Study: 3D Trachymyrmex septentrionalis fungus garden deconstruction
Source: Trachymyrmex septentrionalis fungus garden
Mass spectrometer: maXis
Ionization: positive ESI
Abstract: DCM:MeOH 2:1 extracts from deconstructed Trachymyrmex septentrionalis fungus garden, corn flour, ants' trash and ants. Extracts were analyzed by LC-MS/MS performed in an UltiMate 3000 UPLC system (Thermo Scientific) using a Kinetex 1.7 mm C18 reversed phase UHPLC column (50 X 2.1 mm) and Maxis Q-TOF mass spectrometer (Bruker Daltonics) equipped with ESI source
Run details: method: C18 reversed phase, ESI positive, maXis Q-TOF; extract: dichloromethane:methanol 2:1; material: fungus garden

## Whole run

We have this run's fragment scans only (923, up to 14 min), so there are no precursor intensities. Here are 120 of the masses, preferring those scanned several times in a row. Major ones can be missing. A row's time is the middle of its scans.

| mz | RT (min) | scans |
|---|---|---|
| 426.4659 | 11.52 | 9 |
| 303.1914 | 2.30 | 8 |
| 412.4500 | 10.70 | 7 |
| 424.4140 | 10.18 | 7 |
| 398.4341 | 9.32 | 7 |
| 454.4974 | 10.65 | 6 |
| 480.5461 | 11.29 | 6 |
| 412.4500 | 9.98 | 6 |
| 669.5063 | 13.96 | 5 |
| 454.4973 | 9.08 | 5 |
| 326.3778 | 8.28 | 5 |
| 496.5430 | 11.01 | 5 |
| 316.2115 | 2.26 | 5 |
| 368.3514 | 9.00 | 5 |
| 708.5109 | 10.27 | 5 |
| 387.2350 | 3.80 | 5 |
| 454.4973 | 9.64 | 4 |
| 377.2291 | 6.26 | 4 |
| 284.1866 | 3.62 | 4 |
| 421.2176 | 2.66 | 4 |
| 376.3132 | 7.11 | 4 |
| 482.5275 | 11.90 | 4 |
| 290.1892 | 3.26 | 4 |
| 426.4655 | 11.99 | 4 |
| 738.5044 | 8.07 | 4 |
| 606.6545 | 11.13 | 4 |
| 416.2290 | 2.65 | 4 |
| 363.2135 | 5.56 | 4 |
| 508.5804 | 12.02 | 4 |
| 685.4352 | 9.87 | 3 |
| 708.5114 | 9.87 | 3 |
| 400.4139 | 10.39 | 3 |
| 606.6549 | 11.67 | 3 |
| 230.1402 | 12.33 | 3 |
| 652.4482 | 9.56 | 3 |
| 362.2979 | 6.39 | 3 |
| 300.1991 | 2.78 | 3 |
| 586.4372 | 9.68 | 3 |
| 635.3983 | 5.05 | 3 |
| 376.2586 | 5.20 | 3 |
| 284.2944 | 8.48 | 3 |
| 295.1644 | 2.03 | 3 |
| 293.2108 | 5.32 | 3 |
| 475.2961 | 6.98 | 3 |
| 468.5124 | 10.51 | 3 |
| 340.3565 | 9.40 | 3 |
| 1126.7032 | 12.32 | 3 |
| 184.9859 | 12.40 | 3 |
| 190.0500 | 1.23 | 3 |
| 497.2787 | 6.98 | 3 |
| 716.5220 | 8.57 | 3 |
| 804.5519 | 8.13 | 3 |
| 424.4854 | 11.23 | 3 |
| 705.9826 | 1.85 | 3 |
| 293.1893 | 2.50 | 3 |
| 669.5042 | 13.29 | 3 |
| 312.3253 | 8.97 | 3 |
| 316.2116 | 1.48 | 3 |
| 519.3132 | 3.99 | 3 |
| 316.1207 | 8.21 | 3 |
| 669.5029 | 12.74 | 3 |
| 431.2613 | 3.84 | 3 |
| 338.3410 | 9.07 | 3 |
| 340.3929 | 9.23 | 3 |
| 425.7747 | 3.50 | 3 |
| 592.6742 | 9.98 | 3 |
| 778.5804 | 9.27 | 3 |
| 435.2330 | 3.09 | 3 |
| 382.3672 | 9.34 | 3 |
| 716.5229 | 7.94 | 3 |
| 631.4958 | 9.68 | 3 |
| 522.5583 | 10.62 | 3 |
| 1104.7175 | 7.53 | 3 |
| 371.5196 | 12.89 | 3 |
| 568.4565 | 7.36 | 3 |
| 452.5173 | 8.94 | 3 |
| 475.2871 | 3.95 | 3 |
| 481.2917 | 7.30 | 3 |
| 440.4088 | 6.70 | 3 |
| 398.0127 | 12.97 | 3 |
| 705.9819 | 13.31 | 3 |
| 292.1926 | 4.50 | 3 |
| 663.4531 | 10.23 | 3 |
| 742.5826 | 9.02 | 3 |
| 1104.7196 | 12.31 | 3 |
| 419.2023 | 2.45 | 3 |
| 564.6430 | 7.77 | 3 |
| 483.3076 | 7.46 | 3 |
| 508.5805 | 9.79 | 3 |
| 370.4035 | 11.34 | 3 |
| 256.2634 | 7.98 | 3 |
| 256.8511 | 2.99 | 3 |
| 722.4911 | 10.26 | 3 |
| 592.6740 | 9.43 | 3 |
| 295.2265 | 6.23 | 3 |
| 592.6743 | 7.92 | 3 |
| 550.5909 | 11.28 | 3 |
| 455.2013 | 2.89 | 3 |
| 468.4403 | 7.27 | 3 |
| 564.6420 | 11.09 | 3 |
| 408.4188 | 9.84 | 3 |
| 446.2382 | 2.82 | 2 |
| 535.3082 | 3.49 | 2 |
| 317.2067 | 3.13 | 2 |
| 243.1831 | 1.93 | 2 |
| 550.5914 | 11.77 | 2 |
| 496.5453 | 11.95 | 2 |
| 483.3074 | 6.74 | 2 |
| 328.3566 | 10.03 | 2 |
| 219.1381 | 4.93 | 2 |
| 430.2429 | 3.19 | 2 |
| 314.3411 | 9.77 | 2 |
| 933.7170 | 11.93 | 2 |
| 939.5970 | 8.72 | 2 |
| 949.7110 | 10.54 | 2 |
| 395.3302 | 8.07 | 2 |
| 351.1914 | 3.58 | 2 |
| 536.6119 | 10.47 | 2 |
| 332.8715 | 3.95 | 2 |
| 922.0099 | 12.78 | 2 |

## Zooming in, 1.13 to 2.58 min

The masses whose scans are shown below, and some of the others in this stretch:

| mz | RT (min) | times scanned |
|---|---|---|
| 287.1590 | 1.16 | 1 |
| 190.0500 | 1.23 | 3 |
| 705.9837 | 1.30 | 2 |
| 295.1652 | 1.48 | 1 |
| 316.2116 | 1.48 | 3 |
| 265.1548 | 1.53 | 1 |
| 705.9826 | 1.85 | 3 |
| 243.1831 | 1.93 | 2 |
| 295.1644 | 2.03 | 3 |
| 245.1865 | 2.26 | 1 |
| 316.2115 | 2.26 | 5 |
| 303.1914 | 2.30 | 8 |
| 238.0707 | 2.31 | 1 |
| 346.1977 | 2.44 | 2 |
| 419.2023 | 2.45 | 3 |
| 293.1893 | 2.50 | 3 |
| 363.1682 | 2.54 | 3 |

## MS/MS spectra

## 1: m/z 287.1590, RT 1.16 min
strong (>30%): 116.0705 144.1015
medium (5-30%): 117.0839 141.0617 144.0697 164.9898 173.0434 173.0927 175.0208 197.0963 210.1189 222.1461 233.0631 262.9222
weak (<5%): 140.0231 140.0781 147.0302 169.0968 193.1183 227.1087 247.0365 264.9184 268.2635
Likely formula C13H22N2O5 ([M+H]+, ion C13H23N2O5+). This scan alone may not settle the call.
Assigned peaks:
- 116.0705 = C5H10NO2+
- 144.1015 = C7H14NO2+
- 147.0302 = C5H7O5+
- 169.0968 = C8H13N2O2+
- 173.0927 = C7H13N2O3+
- 193.1183 = C7H17N2O4+ (C6H6O lost)

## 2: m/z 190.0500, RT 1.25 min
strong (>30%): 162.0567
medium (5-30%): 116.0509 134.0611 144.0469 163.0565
The ion is C10H8NO3+. This scan alone may not settle the call.

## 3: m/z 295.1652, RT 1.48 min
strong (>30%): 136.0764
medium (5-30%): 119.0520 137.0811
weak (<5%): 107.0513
Likely H-Tyr-Leu-OH, CC(C)CC(NC(=O)C(N)Cc1ccc(O)cc1)C(=O)O or a close isomer (C15H22N2O4, [M+H]+).
Assigned peaks:
- 136.0764 = C8H10NO+
Possible structures for C15H22N2O4 [M+H]+ (probability):
- H-Tyr-Leu-OH, CC(C)CC(NC(=O)C(N)Cc1ccc(O)cc1)C(=O)O: 19%
- H-Tyr-Ile-OH, CCC(C)C(NC(=O)C(N)Cc1ccc(O)cc1)C(=O)O: 9%
- not listed: 72%

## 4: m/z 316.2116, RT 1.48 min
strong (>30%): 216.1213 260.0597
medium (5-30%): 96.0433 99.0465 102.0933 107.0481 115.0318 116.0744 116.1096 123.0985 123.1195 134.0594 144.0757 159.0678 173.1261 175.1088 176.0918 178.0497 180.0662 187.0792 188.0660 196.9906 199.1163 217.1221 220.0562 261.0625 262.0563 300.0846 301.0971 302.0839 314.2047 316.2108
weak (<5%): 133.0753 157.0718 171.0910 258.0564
Tentative composition C16H30NO5+. This scan alone may not settle the call.

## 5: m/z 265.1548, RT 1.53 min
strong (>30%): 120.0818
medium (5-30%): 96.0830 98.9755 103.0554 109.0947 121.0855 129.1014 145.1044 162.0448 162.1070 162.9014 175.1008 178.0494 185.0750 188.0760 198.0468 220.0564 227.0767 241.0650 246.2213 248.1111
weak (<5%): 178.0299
Tentatively Phenylalanylvaline, CC(C)C(NC(=O)C(N)Cc1ccccc1)C(=O)O or a related isomer (C14H20N2O3, [M+H]+). Class: Carboxylic acids and derivatives.
Assigned peaks:
- 103.0554 = C8H7+
- 120.0818 = C8H10N+
- 178.0494 = C9H8NO3+ (C5H13N lost)
Possible structures for C14H20N2O3 [M+H]+ (probability):
- Phenylalanylvaline, CC(C)C(NC(=O)C(N)Cc1ccccc1)C(=O)O: 14%
- not listed: 86%

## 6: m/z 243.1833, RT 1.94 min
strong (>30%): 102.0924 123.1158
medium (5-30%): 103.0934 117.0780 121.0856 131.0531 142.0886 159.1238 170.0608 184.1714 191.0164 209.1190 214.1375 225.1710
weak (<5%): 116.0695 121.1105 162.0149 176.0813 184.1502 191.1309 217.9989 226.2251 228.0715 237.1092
By mass alone: 159.1238 C6H15N4O+, 102.0924 C5H12NO+. No formula scored well. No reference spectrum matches.

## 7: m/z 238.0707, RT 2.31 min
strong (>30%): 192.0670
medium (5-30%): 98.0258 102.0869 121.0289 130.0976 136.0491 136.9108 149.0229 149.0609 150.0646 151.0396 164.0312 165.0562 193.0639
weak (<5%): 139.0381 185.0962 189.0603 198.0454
Likely formula C11H11NO5 ([M+H]+, ion C11H12NO5+). This scan alone may not settle the call.
Assigned peaks:
- 121.0289 = C7H5O2+
- 149.0229 = C8H5O3+ (C3H7NO2 lost)
- 149.0609 = C9H9O2+ (C2H3NO3 lost)
- 151.0396 = C8H7O3+ (C3H5NO2 lost)
- 165.0562 = C9H9O3+ (C2H3NO2 lost)
- 192.0670 = C10H10NO3+ (CH2O2 lost)

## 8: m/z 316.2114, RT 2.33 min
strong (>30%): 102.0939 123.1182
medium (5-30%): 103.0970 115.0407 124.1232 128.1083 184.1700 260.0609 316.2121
The ion is C16H30NO5+. This scan alone may not settle the call. Some main peaks are unassigned, so the spectrum may be mixed.

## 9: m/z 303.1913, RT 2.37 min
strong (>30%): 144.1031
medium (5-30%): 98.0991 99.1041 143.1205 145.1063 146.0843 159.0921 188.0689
Likely formula C14H26N2O5 ([M+H]+, ion C14H27N2O5+).
Assigned peaks:
- 144.1031 = C7H14NO2+
- 159.0921 = C10H11N2+

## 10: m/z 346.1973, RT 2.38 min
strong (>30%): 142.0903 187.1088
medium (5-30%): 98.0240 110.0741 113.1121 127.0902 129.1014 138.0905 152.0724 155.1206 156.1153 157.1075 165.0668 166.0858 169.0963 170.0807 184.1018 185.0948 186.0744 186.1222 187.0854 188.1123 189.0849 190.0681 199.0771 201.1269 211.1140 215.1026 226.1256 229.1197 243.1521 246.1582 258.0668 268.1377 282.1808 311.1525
Tentative composition C15H28N3O6+. This scan alone may not settle the call.
Assigned peaks:
- 98.0240 = C4H4NO2+
- 165.0668 = C8H9N2O2+
- 166.0858 = C9H12NO2+
- 170.0807 = C8H12NO3+
- 187.1088 = C8H15N2O3+
- 199.0771 = C13H11O2+
- 215.1026 = C9H15N2O4+
- 229.1197 = C10H17N2O4+
- 282.1808 = C14H24N3O3+ (CH2O2 + H2O lost)
Possible structures for C15H27N3O6 [M+H]+ (probability):
- Val-Asp-Ile, CCC(C)C(NC(=O)C(CC(=O)O)NC(=O)C(N)C(C)C)C(=O)O: 13%
- Leu-Asp-Val, CC(C)CC(N)C(=O)NC(CC(=O)O)C(=O)NC(C(=O)O)C(C)C: 12%
- Ile-Asp-Val, CCC(C)C(N)C(=O)NC(CC(=O)O)C(=O)NC(C(=O)O)C(C)C: 4%
- Asp-Val-Leu, CC(C)CC(NC(=O)C(NC(=O)C(N)CC(=O)O)C(C)C)C(=O)O: 4%
- Asp-Val-Ile, CCC(C)C(NC(=O)C(NC(=O)C(N)CC(=O)O)C(C)C)C(=O)O: 3%
- not listed: 64%

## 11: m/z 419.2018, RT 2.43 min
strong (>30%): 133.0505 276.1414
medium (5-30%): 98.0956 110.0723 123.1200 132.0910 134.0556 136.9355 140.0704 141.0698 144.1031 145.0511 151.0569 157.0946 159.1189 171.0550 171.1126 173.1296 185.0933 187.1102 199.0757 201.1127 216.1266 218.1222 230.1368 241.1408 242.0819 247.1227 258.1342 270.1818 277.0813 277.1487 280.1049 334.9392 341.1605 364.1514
By mass alone: 144.1031 C7H14NO2+, 141.0698 C11H9+. No formula scored well. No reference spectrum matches.

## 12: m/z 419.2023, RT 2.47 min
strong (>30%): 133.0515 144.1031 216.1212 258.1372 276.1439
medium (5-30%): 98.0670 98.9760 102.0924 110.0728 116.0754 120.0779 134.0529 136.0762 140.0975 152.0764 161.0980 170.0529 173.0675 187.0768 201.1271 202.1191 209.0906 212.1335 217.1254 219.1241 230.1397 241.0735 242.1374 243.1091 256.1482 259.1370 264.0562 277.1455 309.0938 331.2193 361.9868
By mass alone: 144.1031 C7H14NO2+, 102.0924 C5H12NO+. No formula scored well. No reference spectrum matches.

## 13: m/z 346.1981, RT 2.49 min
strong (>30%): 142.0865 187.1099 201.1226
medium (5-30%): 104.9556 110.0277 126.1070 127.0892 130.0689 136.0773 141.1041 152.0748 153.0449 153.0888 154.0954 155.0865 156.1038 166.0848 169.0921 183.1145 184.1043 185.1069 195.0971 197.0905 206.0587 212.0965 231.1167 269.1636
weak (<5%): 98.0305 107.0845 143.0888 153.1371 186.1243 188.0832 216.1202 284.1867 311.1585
Tentative composition C15H28N3O6+. This scan alone may not settle the call.
Assigned peaks:
- 136.0773 = C8H10NO+
- 142.0865 = C7H12NO2+
- 155.0865 = C12H11+
- 183.1145 = C9H15N2O2+
- 185.1069 = C12H13N2+
- 186.1243 = C8H16N3O2+
- 187.1099 = C11H13N3+•
- 188.0832 = C10H10N3O+
- 195.0971 = C6H15N2O5+
Possible structures for C15H27N3O6 [M+H]+ (probability):
- Asp-Val-Leu, CC(C)CC(NC(=O)C(NC(=O)C(N)CC(=O)O)C(C)C)C(=O)O: 10%
- Asp-Val-Ile, CCC(C)C(NC(=O)C(NC(=O)C(N)CC(=O)O)C(C)C)C(=O)O: 8%
- not listed: 82%

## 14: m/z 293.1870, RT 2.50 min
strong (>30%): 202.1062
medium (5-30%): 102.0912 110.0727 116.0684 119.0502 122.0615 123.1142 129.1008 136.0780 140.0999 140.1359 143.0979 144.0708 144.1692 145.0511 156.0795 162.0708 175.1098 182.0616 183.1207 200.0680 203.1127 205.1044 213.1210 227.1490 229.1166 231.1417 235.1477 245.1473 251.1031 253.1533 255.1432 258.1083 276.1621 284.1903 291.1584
Tentative composition C16H25N2O3+. This scan alone may not settle the call. Some main peaks are unassigned, so the spectrum may be mixed.

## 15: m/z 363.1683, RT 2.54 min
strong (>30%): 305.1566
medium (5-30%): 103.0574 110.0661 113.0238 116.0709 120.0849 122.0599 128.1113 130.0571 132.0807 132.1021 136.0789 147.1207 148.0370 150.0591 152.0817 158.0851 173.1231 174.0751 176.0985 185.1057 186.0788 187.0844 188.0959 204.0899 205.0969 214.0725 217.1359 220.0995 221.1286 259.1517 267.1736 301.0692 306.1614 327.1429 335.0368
By mass alone: 152.0817 C7H10N3O+, 132.0807 C9H10N+, 116.0709 C5H10NO2+, 113.0238 C5H5O3+. No formula scored well. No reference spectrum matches.

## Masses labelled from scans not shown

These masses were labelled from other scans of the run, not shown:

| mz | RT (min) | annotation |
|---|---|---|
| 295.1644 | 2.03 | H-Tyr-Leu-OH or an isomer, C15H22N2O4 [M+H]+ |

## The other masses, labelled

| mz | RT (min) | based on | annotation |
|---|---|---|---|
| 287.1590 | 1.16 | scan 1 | probably C13H22N2O5 [M+H]+ |
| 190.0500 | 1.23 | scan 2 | probably C10H8NO3+ |
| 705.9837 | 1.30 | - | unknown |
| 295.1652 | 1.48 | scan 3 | likely H-Tyr-Leu-OH or an isomer, C15H22N2O4 [M+H]+ |
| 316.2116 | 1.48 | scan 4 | tentatively C16H30NO5+ |
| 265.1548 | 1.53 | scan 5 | tentatively Phenylalanylvaline or an isomer, C14H20N2O3 [M+H]+ |
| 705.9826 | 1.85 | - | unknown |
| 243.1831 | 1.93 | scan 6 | unknown |
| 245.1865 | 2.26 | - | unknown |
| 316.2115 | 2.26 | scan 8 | probably C16H30NO5+ (the spectrum may be mixed) |
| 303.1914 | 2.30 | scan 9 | probably C14H26N2O5 [M+H]+ |
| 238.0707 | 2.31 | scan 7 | probably C11H11NO5 [M+H]+ |
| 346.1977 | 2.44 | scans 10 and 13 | tentatively C15H28N3O6+ |
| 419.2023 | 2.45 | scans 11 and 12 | unknown |
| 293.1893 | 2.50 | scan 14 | tentatively C16H25N2O3+ (the spectrum may be mixed) |
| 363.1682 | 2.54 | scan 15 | unknown |